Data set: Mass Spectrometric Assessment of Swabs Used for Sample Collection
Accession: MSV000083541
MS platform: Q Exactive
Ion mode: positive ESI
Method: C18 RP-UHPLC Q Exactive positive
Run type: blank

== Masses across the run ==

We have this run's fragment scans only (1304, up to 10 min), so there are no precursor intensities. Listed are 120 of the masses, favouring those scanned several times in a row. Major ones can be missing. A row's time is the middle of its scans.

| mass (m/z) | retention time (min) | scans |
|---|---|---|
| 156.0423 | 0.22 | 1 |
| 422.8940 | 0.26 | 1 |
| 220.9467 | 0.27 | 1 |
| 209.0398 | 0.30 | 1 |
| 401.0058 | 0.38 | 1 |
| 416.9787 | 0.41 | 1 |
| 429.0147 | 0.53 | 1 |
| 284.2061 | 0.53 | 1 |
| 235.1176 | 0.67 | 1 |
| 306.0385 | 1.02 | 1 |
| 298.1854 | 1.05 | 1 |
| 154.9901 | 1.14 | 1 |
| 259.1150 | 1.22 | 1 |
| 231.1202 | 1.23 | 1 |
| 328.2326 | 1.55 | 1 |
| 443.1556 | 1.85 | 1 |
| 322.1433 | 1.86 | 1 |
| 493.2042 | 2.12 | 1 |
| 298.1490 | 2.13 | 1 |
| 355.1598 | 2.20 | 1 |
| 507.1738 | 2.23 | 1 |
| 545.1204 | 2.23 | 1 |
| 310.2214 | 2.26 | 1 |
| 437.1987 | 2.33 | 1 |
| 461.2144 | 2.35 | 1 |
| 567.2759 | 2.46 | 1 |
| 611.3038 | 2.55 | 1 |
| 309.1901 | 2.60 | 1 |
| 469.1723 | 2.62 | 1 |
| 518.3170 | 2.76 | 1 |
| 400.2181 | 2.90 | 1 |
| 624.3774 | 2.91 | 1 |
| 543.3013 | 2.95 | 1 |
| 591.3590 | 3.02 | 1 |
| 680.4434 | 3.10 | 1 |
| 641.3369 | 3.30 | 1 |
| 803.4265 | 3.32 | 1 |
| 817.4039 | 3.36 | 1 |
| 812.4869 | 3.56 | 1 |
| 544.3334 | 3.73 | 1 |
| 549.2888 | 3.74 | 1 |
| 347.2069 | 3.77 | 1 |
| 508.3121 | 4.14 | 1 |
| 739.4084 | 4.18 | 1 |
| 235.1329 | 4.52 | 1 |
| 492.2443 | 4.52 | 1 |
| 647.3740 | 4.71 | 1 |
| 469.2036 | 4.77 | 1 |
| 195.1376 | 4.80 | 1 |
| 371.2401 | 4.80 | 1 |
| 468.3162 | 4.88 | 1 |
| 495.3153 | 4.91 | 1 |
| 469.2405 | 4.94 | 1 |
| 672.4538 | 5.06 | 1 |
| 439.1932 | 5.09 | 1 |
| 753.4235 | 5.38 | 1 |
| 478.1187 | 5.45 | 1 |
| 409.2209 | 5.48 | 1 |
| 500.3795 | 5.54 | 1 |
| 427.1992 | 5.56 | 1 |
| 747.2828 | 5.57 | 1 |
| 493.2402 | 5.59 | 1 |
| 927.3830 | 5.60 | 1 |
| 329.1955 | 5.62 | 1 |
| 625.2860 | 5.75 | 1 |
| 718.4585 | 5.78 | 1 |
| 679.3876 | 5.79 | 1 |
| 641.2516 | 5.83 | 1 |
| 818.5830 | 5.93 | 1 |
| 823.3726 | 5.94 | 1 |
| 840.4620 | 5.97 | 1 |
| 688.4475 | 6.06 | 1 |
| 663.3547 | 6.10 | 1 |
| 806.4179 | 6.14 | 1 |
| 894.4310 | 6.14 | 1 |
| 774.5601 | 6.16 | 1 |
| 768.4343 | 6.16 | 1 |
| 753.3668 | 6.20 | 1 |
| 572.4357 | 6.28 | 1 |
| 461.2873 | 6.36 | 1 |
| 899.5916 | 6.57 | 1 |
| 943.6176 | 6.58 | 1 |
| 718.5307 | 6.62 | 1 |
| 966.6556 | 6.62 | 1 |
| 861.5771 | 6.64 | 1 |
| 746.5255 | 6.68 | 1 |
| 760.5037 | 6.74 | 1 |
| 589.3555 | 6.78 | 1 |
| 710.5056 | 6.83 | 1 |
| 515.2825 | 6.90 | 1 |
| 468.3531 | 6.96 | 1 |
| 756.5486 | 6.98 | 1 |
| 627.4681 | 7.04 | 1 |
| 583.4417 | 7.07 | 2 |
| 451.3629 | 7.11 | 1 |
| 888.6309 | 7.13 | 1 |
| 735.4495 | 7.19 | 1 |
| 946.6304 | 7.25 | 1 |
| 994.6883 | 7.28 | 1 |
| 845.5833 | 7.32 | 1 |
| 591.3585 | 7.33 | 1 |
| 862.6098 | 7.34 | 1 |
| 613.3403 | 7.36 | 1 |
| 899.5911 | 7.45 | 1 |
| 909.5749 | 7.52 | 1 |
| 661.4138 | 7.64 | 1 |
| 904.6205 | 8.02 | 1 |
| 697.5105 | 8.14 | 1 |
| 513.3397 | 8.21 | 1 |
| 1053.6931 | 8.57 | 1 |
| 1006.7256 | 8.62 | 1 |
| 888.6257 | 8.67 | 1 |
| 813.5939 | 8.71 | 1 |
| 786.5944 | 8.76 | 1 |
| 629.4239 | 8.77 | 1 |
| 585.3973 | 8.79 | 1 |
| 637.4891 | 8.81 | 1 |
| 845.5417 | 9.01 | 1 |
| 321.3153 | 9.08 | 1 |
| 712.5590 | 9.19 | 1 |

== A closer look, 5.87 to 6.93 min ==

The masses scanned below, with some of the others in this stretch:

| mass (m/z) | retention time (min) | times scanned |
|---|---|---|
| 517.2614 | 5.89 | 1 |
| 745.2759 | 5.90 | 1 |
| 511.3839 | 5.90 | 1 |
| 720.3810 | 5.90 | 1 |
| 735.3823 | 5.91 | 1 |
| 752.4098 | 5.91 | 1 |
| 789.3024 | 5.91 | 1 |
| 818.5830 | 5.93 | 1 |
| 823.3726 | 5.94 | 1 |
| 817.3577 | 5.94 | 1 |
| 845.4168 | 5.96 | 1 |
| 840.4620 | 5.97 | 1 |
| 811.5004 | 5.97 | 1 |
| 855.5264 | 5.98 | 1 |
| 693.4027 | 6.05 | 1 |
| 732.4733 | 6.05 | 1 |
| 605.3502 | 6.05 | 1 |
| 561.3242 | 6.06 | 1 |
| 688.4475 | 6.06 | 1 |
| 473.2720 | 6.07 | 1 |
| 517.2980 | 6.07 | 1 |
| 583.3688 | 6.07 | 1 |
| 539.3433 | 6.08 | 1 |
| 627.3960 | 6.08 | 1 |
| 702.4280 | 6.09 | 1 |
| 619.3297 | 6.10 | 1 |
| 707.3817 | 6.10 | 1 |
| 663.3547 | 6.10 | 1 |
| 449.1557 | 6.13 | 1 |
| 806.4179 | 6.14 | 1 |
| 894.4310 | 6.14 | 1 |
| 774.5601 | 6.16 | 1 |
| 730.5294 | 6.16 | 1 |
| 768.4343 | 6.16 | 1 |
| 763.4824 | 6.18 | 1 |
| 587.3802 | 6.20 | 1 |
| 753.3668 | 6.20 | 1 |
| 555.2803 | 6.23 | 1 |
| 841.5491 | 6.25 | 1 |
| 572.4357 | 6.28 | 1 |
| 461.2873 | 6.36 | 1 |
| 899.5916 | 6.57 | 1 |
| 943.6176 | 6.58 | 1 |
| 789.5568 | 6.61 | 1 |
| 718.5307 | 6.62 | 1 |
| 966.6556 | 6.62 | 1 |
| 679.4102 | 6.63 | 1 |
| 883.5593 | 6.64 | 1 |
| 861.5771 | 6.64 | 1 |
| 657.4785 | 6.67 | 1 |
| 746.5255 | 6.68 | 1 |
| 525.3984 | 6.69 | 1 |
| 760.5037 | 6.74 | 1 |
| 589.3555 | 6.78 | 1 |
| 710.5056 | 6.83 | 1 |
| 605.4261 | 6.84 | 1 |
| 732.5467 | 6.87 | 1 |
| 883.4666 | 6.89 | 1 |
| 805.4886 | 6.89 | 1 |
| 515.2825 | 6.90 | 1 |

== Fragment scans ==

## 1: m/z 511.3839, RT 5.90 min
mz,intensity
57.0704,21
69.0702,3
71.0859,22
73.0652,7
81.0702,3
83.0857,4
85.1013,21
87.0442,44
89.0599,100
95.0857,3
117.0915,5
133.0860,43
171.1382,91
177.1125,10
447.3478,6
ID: Tentatively CCCCCCCCCCOCCOCCOCCOCCOCCOCCOCCOCCO or a related isomer (C26H54O9, [M+H]+). Estimated probability 0.50. Likely class: Organooxygen compounds.
Structure candidates for C26H54O9 [M+H]+, most likely first:
- CCCCCCCCCCOCCOCCOCCOCCOCCOCCOCCOCCO (39%)
- not listed (61%)
Annotated peaks:
- 171.1382 C10H19O2+
- 117.0915 C6H13O2+
- 89.0599 C4H9O2+
- 87.0442 C4H7O2+
- 85.1013 C6H13+
- 83.0857 C6H11+
- 73.0652 C4H9O+
- 71.0859 C5H11+
- 57.0704 C4H9+

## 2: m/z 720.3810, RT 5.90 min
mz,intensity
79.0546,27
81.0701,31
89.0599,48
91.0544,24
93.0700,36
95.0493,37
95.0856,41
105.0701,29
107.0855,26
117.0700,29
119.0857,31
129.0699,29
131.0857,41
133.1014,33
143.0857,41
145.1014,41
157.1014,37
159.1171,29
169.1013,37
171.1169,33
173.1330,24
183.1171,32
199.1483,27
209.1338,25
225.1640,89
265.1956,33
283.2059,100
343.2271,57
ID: Candidate ion formulas, none certain: C34H58NO15+, score 0.71. Top candidate: [M+NH4]+ of C34H54O15. Under C34H58NO15+: assigned product ions: 343.2271 C22H31O3+, 283.2059 C20H27O+, 265.1956 C20H25+, 225.1640 C17H21+, 209.1338 C16H17+, 199.1483 C15H19+, 183.1171 C14H15+, 173.1330 C13H17+, 171.1169 C13H15+, 169.1013 C13H13+, 159.1171 C12H15+, 157.1014 C12H13+, 145.1014 C11H13+, 143.0857 C11H11+, 131.0857 C10H11+, 129.0699 C10H9+, 119.0857 C9H11+, 117.0700 C9H9+, 107.0855 C8H11+, 105.0701 C8H9+, 95.0856 C7H11+, 95.0493 C6H7O+, 93.0700 C7H9+, 91.0544 C7H7+, 89.0599 C4H9O2+, 81.0701 C6H9+, 79.0546 C6H7+.

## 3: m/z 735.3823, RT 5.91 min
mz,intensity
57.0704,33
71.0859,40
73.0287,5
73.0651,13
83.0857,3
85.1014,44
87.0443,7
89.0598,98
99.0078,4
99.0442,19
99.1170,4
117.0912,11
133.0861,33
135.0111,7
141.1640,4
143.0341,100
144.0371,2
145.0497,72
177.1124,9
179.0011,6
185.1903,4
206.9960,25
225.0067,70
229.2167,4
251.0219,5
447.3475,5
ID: By mass alone: 145.0497 C6H9O4+, 143.0341 C6H7O4+, 117.0912 C6H13O2+, 99.0442 C5H7O2+, 89.0598 C4H9O2+, 87.0443 C4H7O2+, 85.1014 C6H13+, 73.0651 C4H9O+, 71.0859 C5H11+, 57.0704 C4H9+. Often a marker: 89.0598 (polyethylene glycol unit); isomers are possible.

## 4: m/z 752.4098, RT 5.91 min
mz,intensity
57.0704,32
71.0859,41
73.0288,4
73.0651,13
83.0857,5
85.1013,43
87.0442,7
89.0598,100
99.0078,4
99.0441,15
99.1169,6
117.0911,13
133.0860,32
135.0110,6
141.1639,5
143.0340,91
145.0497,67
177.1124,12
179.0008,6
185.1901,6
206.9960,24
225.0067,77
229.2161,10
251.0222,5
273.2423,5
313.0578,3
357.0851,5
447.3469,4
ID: By mass alone: 143.0340 C6H7O4+, 141.1639 C10H21+, 117.0911 C6H13O2+, 99.1169 C7H15+, 99.0441 C5H7O2+, 89.0598 C4H9O2+, 87.0442 C4H7O2+, 85.1013 C6H13+, 73.0651 C4H9O+, 71.0859 C5H11+, 57.0704 C4H9+. Often a marker: 89.0598 (polyethylene glycol unit); isomers are possible.

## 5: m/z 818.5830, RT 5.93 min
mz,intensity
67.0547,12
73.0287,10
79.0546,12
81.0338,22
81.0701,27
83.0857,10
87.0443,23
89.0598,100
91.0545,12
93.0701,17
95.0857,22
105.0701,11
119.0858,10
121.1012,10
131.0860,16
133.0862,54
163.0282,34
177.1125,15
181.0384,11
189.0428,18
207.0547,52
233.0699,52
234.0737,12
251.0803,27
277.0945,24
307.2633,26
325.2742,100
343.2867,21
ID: By mass alone: 131.0860 C10H11+, 121.1012 C9H13+, 119.0858 C9H11+, 105.0701 C8H9+, 95.0857 C7H11+, 93.0701 C7H9+, 91.0545 C7H7+, 89.0598 C4H9O2+, 87.0443 C4H7O2+, 83.0857 C6H11+, 81.0701 C6H9+, 81.0338 C5H5O+, 79.0546 C6H7+, 73.0287 C3H5O2+, 67.0547 C5H7+. Often a marker: 89.0598 (polyethylene glycol unit); isomers are possible.

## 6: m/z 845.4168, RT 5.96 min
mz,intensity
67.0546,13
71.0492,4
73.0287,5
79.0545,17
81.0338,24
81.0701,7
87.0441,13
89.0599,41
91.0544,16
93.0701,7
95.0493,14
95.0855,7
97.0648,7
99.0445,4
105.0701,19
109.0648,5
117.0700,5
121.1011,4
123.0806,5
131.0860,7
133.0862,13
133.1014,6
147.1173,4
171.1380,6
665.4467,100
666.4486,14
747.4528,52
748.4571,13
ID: By mass alone: 171.1380 C10H19O2+, 131.0860 C10H11+, 117.0700 C9H9+, 105.0701 C8H9+, 97.0648 C6H9O+, 95.0855 C7H11+, 95.0493 C6H7O+, 93.0701 C7H9+, 91.0544 C7H7+, 89.0599 C4H9O2+, 87.0441 C4H7O2+, 81.0701 C6H9+, 81.0338 C5H5O+, 79.0545 C6H7+, 73.0287 C3H5O2+, 67.0546 C5H7+. Often a marker: 91.0544 (benzyl or tropylium), 89.0599 (polyethylene glycol unit); isomers are possible.

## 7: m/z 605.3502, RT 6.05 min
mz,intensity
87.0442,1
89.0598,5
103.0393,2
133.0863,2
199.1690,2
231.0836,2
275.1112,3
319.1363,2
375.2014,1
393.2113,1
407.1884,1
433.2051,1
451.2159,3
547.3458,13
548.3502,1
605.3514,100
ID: Likely CCCCCCCCCC(=O)OCCOCCOCCOCCOCCOCCOCCOCCOCC(=O)O (C28H54O12, [M+Na]+). Estimated probability 0.74.
Structure candidates for C28H54O12 [M+Na]+, most likely first:
- CCCCCCCCCC(=O)OCCOCCOCCOCCOCCOCCOCCOCCOCC(=O)O (74%)
- not listed (26%)
Annotated peaks:
- 605.3514 C28H54NaO12+ (precursor)
- 547.3458 C26H52NaO10+ (C2H2O2 lost)
- 451.2159 C18H36NaO11+ (C10H18O lost)
- 433.2051 C18H34NaO10+ (C10H20O2 lost)
- 407.1884 C16H32NaO10+ (C12H22O2 lost)
- 375.2014 C18H31O8+
- 319.1363 C12H24NaO8+
- 275.1112 C10H20NaO7+
- 231.0836 C8H16NaO6+
- 199.1690 C12H23O2+ (*CCOC(=O)CCCCCCCCC)
- 103.0393 C4H7O3+ (*CCOCC(=O)O)
- 89.0598 C4H9O2+
- 87.0442 C4H7O2+

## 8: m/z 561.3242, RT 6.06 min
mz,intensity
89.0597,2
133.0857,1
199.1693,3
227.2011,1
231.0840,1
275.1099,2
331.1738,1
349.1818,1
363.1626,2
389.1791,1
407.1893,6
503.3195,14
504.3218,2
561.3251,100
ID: Likely CCCCCCCCCC(=O)OCCOCCOCCOCCOCCOCCOCCOCC(=O)O (C26H50O11, [M+Na]+). Estimated probability 0.74.
Structure candidates for C26H50O11 [M+Na]+, most likely first:
- CCCCCCCCCC(=O)OCCOCCOCCOCCOCCOCCOCCOCC(=O)O (74%)
- not listed (26%)
Annotated peaks:
- 561.3251 C26H50NaO11+ (precursor)
- 503.3195 C24H48NaO9+ (C2H2O2 lost)
- 407.1893 C16H32NaO10+ (C10H18O lost)
- 389.1791 C16H30NaO9+ (C10H20O2 lost)
- 363.1626 C14H28NaO9+ (C12H22O2 lost)
- 331.1738 C14H28NaO7+
- 275.1099 C10H20NaO7+
- 231.0840 C8H16NaO6+
- 227.2011 C14H27O2+
- 199.1693 C12H23O2+ (*CCOC(=O)CCCCCCCCC)
- 89.0597 C4H9O2+

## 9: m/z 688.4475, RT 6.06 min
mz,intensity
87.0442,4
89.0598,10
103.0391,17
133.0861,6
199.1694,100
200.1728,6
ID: Tentatively CCCCCCCCCC(=O)OCCOCCOCCOCCOCCOCCOCCOCCOCCOCCOCC(=O)O (C32H62O14, [M+NH4]+). Estimated probability 0.50.
Structure candidates for C32H62O14 [M+NH4]+, most likely first:
- CCCCCCCCCC(=O)OCCOCCOCCOCCOCCOCCOCCOCCOCCOCCOCC(=O)O (50%)
- CCCCCCCCCC(=O)OCCOC(=O)COCCOCCOCCOCCOCCOCCOCCOCCOCCO (in silico) (5%)
- not listed (45%)
Annotated peaks:
- 199.1694 C12H23O2+
- 103.0391 C4H7O3+
- 89.0598 C4H9O2+
- 87.0442 C4H7O2+

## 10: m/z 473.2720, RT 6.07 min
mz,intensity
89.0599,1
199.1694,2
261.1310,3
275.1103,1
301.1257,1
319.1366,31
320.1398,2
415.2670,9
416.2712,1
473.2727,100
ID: Tentatively CCCCCCCCCC(=O)OCCOCCOCCOCCOCCOCC(=O)O (C22H42O9, [M+Na]+). Estimated probability 0.69.
Structure candidates for C22H42O9 [M+Na]+, most likely first:
- CCCCCCCCCC(=O)OCCOCCOCCOCCOCCOCC(=O)O (69%)
- not listed (31%)
Annotated peaks:
- 473.2727 C22H42NaO9+ (precursor)
- 415.2670 C20H40NaO7+ (C2H2O2 lost)
- 319.1366 C12H24NaO8+ (C10H18O lost)
- 261.1310 C10H22NaO6+
- 199.1694 C12H23O2+

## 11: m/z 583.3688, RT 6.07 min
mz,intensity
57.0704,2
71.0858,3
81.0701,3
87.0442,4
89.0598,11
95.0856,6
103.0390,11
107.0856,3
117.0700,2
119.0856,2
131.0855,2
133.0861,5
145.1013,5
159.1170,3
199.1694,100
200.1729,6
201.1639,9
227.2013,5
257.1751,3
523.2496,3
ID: Elutes with scan 7, and the two masses fit one molecule, C28H54O12, as [M+Na]+ there and [M+H]+ here. Tentatively CCCCCCCCCC(=O)OCCOCCOCCOCCOCCOCCOCCOCCOCC(=O)O or a related isomer (C28H54O12, [M+H]+). Estimated probability 0.51.
Structure candidates for C28H54O12 [M+H]+, most likely first:
- CCCCCCCCCC(=O)OCCOCCOCCOCCOCCOCCOCCOCCOCC(=O)O (34%)
- not listed (66%)
Annotated peaks:
- 227.2013 C14H27O2+
- 201.1639 C15H21+
- 199.1694 C12H23O2+
- 145.1013 C11H13+
- 103.0390 C4H7O3+
- 95.0856 C7H11+
- 89.0598 C4H9O2+
- 87.0442 C4H7O2+

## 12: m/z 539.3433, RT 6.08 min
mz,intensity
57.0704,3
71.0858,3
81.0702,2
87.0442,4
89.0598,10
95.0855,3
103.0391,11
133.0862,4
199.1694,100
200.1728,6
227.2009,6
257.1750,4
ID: Appears at about the same time as scan 8, and the two masses fit one molecule, C26H50O11, as [M+Na]+ there and [M+H]+ here. The ion is then C26H51O11+.
Annotated peaks:
- 257.1750 C14H25O4+
- 227.2009 C14H27O2+
- 199.1694 C12H23O2+
- 103.0391 C4H7O3+
- 89.0598 C4H9O2+

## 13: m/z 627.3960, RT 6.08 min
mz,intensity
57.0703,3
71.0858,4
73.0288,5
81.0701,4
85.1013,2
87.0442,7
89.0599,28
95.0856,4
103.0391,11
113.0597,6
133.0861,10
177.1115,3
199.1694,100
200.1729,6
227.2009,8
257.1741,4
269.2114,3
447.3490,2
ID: Tentative composition C30H59O13+. Estimated probability 0.75.
Annotated peaks:
- 227.2009 C14H27O2+
- 199.1694 C12H23O2+
- 113.0597 C6H9O2+
- 103.0391 C4H7O3+
- 95.0856 C7H11+
- 89.0599 C4H9O2+
- 87.0442 C4H7O2+
- 73.0288 C3H5O2+

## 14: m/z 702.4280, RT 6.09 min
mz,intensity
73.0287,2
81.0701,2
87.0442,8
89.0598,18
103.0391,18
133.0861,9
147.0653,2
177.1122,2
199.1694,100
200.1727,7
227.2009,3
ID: Candidate ion formulas, none certain: C32H64NO15+, score 0.51. Top candidate: [M+NH4]+ of C32H60O15. Under C32H64NO15+: assigned ions: 199.1694 C12H23O2+, 103.0391 C4H7O3+, 89.0598 C4H9O2+, 87.0442 C4H7O2+.

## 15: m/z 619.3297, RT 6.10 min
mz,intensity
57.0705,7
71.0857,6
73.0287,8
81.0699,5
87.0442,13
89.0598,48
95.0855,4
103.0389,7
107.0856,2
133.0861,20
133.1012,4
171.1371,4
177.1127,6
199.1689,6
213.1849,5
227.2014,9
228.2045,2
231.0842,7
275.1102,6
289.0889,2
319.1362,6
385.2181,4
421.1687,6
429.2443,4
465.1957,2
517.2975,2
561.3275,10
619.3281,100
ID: Tentative composition C28H52NaO13+. Another ion of the same compound would help confirm this. Estimated probability 0.67.
Annotated peaks:
- 619.3281 C28H52NaO13+ (precursor)
- 517.2975 C24H46NaO10+ (C4H6O3 lost)
- 421.1687 C16H30NaO11+ (C12H22O2 lost)
- 319.1362 C12H24NaO8+
- 289.0889 C10H18NaO8+
- 275.1102 C10H20NaO7+
- 231.0842 C8H16NaO6+
- 227.2014 C14H27O2+
- 213.1849 C13H25O2+
- 199.1689 C12H23O2+
- 107.0856 C8H11+
- 103.0389 C4H7O3+
- 95.0855 C7H11+
- 89.0598 C4H9O2+
- 87.0442 C4H7O2+
- 81.0699 C6H9+
- 73.0287 C3H5O2+
- 71.0857 C5H11+
- 57.0705 C4H9+

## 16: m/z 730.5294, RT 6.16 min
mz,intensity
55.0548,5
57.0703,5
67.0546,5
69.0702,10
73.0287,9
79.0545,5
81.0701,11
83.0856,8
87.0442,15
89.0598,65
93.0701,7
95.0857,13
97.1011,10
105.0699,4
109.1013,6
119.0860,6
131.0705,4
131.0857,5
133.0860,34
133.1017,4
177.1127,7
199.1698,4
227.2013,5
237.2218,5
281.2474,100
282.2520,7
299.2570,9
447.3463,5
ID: By mass alone: 119.0860 C9H11+, 109.1013 C8H13+, 97.1011 C7H13+, 95.0857 C7H11+, 93.0701 C7H9+, 89.0598 C4H9O2+, 87.0442 C4H7O2+, 83.0856 C6H11+, 81.0701 C6H9+, 79.0545 C6H7+, 73.0287 C3H5O2+, 69.0702 C5H9+, 67.0546 C5H7+, 57.0703 C4H9+. Often a marker: 89.0598 (polyethylene glycol unit); isomers are possible. Candidate ion formulas, none certain: C40H76NO8S+, score 0.40.

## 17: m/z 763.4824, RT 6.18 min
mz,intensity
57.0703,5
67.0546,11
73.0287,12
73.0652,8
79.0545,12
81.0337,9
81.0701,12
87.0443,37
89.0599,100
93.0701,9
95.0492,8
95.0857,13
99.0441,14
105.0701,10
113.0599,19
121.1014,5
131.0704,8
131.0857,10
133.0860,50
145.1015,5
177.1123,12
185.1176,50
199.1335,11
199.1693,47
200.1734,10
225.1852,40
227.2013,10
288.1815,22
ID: By mass alone: 131.0857 C10H11+, 131.0704 C6H11O3+, 113.0599 C6H9O2+, 105.0701 C8H9+, 99.0441 C5H7O2+, 95.0857 C7H11+, 95.0492 C6H7O+, 93.0701 C7H9+, 89.0599 C4H9O2+, 87.0443 C4H7O2+, 81.0701 C6H9+, 81.0337 C5H5O+, 79.0545 C6H7+, 73.0652 C4H9O+, 73.0287 C3H5O2+, 67.0546 C5H7+. Often a marker: 89.0599 (polyethylene glycol unit); isomers are possible.

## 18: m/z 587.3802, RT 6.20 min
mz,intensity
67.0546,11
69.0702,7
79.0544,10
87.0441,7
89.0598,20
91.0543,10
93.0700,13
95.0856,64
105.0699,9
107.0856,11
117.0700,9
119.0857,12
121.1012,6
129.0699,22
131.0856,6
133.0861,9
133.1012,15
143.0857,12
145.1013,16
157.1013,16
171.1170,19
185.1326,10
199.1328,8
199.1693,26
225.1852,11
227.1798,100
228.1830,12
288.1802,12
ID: By mass alone: 171.1170 C13H15+, 157.1013 C12H13+, 145.1013 C11H13+, 143.0857 C11H11+, 131.0856 C10H11+, 129.0699 C10H9+, 121.1012 C9H13+, 119.0857 C9H11+, 117.0700 C9H9+, 107.0856 C8H11+, 105.0699 C8H9+, 95.0856 C7H11+, 93.0700 C7H9+, 91.0543 C7H7+, 89.0598 C4H9O2+, 87.0441 C4H7O2+, 79.0544 C6H7+, 69.0702 C5H9+, 67.0546 C5H7+. Often a marker: 89.0598 (polyethylene glycol unit); isomers are possible. Candidate ion formulas, none certain: C31H55O10+, score 0.43; C32H51N4O6+, score 0.10.

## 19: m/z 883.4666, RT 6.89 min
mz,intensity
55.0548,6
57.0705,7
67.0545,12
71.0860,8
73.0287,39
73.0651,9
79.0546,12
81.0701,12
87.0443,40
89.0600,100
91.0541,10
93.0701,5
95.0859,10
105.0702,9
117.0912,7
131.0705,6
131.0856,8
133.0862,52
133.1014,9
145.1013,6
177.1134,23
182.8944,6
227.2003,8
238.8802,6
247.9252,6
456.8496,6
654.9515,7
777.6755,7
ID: By mass alone: 145.1013 C11H13+, 131.0856 C10H11+, 131.0705 C6H11O3+, 117.0912 C6H13O2+, 105.0702 C8H9+, 95.0859 C7H11+, 93.0701 C7H9+, 91.0541 C7H7+, 89.0600 C4H9O2+, 87.0443 C4H7O2+, 81.0701 C6H9+, 79.0546 C6H7+, 73.0651 C4H9O+, 73.0287 C3H5O2+, 71.0860 C5H11+, 67.0545 C5H7+, 57.0705 C4H9+, 55.0548 C4H7+. Often a marker: 89.0600 (polyethylene glycol unit); isomers are possible.

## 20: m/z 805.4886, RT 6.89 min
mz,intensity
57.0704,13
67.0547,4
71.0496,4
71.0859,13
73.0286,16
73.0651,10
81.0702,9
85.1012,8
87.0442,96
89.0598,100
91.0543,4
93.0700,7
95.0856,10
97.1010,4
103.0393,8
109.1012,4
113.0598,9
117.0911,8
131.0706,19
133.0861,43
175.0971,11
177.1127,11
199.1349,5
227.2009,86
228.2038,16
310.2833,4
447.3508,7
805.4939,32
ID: C39H74NaO15+; most likely C39H74O15 as [M+Na]+. No structure assigned. Another ion of the same compound would help confirm this. Estimated probability 0.71.
Annotated peaks:
- 805.4939 C39H74NaO15+ (precursor)
- 227.2009 C14H27O2+
- 175.0971 C8H15O4+
- 131.0706 C6H11O3+
- 117.0911 C6H13O2+
- 113.0598 C6H9O2+
- 103.0393 C4H7O3+
- 95.0856 C7H11+
- 93.0700 C7H9+
- 89.0598 C4H9O2+
- 87.0442 C4H7O2+
- 85.1012 C6H13+
- 81.0702 C6H9+
- 73.0651 C4H9O+
- 73.0286 C3H5O2+
- 71.0859 C5H11+
- 71.0496 C4H7O+
- 67.0547 C5H7+
- 57.0704 C4H9+

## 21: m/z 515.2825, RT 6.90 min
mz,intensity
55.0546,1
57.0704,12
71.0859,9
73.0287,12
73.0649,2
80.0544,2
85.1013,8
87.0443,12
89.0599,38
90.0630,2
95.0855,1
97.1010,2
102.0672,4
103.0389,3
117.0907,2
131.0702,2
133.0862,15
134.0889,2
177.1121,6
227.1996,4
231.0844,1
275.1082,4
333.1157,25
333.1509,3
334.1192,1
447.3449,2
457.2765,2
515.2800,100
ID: By mass alone: 131.0702 C6H11O3+, 103.0389 C4H7O3+, 89.0599 C4H9O2+, 87.0443 C4H7O2+, 85.1013 C6H13+, 73.0649 C4H9O+, 73.0287 C3H5O2+, 71.0859 C5H11+, 57.0704 C4H9+. Often a marker: 89.0599 (polyethylene glycol unit); isomers are possible.

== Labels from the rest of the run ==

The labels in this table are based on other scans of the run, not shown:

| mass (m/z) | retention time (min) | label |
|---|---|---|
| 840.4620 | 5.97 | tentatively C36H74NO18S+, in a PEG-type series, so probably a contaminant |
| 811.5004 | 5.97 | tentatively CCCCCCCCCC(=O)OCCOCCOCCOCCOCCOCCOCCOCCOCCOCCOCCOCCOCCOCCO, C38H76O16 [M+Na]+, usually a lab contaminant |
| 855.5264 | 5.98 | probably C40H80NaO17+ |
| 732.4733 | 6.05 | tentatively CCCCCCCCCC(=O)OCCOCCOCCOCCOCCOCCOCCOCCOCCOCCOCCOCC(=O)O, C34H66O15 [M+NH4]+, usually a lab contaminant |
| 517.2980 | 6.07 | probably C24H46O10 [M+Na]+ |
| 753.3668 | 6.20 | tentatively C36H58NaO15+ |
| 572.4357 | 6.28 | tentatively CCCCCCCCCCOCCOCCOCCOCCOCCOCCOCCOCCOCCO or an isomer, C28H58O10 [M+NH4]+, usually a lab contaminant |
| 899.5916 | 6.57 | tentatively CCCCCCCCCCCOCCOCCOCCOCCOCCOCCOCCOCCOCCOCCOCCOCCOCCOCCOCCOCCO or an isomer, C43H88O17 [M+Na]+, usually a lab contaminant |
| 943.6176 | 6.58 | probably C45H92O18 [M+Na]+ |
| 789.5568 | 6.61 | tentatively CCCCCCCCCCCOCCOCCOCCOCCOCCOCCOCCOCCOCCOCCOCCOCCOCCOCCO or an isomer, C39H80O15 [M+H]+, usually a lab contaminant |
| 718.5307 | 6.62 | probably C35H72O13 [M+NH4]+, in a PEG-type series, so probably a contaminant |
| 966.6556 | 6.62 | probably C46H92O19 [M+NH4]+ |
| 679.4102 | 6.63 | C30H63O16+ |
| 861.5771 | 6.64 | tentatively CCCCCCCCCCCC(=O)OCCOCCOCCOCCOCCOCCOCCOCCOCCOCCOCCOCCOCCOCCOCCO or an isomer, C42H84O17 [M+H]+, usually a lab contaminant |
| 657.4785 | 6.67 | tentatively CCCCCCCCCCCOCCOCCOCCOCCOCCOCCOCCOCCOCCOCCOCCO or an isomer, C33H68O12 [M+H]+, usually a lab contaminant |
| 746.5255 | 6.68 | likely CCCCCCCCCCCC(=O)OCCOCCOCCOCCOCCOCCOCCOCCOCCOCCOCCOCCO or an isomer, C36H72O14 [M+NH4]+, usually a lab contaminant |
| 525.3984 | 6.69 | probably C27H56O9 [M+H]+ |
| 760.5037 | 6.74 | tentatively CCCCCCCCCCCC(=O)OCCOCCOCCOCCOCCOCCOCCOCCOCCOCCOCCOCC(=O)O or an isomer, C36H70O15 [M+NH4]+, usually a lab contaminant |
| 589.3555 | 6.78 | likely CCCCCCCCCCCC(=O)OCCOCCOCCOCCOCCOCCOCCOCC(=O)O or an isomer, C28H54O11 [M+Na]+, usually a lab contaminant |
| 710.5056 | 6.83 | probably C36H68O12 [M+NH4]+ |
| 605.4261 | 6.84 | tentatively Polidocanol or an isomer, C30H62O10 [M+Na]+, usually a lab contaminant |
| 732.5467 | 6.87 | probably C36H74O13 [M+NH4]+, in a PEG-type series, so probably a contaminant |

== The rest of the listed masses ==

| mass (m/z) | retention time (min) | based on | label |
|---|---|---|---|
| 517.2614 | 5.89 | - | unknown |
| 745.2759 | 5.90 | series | likely an ethoxylated polymer, one of a series 44.026 Da apart in neutral mass |
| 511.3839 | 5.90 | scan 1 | tentatively CCCCCCCCCCOCCOCCOCCOCCOCCOCCOCCOCCO or an isomer, C26H54O9 [M+H]+, usually a lab contaminant |
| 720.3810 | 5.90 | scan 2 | unknown |
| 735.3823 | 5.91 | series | likely an ethoxylated polymer, one of a series 44.026 Da apart in neutral mass |
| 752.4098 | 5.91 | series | likely an ethoxylated polymer, one of a series 44.026 Da apart in neutral mass |
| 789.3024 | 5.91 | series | likely an ethoxylated polymer, one of a series 44.026 Da apart in neutral mass |
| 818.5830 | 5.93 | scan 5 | unknown |
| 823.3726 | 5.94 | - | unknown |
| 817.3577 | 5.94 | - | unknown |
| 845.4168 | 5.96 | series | likely an ethoxylated polymer, one of a series 44.026 Da apart in neutral mass |
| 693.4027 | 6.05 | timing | probably [M+Na]+ of the molecule that gives 688.4475 (C32H62O14), usually a lab contaminant |
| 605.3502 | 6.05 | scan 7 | likely CCCCCCCCCC(=O)OCCOCCOCCOCCOCCOCCOCCOCCOCC(=O)O, C28H54O12 [M+Na]+, usually a lab contaminant |
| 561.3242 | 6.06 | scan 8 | likely CCCCCCCCCC(=O)OCCOCCOCCOCCOCCOCCOCCOCC(=O)O, C26H50O11 [M+Na]+, usually a lab contaminant |
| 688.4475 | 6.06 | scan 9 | tentatively CCCCCCCCCC(=O)OCCOCCOCCOCCOCCOCCOCCOCCOCCOCCOCC(=O)O, C32H62O14 [M+NH4]+, usually a lab contaminant |
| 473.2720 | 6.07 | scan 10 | tentatively CCCCCCCCCC(=O)OCCOCCOCCOCCOCCOCC(=O)O, C22H42O9 [M+Na]+, usually a lab contaminant |
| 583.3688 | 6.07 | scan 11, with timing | probably [M+H]+ of the molecule that gives 605.3502 (C28H54O12), usually a lab contaminant |
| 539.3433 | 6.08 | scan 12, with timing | probably [M+H]+ of the molecule that gives 561.3242 (likely CCCCCCCCCC(=O)OCCOCCOCCOCCOCCOCCOCCOCC(=O)O), usually a lab contaminant |
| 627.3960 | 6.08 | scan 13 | tentatively C30H59O13+ |
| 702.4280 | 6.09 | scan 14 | unknown |
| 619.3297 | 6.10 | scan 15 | tentatively C28H52NaO13+, in a PEG-type series, so probably a contaminant |
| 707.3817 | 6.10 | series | likely an ethoxylated polymer, one of a series 44.026 Da apart in neutral mass |
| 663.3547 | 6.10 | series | likely an ethoxylated polymer, one of a series 44.026 Da apart in neutral mass |
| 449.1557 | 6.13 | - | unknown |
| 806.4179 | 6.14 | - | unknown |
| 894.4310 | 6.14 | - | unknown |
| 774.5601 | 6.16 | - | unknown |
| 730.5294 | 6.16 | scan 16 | unknown |
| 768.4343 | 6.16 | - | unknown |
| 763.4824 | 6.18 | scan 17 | unknown |
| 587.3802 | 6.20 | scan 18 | unknown |
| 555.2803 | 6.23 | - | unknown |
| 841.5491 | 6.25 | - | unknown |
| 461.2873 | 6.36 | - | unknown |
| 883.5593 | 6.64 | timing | probably [M+Na]+ of the molecule that gives 861.5771 (C42H84O17), usually a lab contaminant |
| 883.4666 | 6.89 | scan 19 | unknown |
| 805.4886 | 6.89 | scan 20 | probably C39H74O15 [M+Na]+ |
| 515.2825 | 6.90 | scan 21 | unknown |

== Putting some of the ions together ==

- At 6.05 min, 2 masses probably come from one molecule, likely CCCCCCCCCC(=O)OCCOCCOCCOCCOCCOCCOCCOCCOCC(=O)O (C28H54O12), usually a lab contaminant: 605.3502 [M+Na]+ and 583.3688 [M+H]+.
- At 6.06 min, 2 masses probably come from one molecule, likely CCCCCCCCCC(=O)OCCOCCOCCOCCOCCOCCOCCOCC(=O)O (C26H50O11), usually a lab contaminant: 561.3242 [M+Na]+ and 539.3433 [M+H]+.
- At 6.06 min, 2 masses probably come from one molecule, tentatively CCCCCCCCCC(=O)OCCOCCOCCOCCOCCOCCOCCOCCOCCOCCOCC(=O)O (C32H62O14), usually a lab contaminant: 688.4475 [M+NH4]+ and 693.4027 [M+Na]+.
- At 6.64 min, 2 masses probably come from one molecule, tentatively CCCCCCCCCCCC(=O)OCCOCCOCCOCCOCCOCCOCCOCCOCCOCCOCCOCCOCCOCCOCCO or an isomer (C42H84O17), usually a lab contaminant: 861.5771 [M+H]+ and 883.5593 [M+Na]+.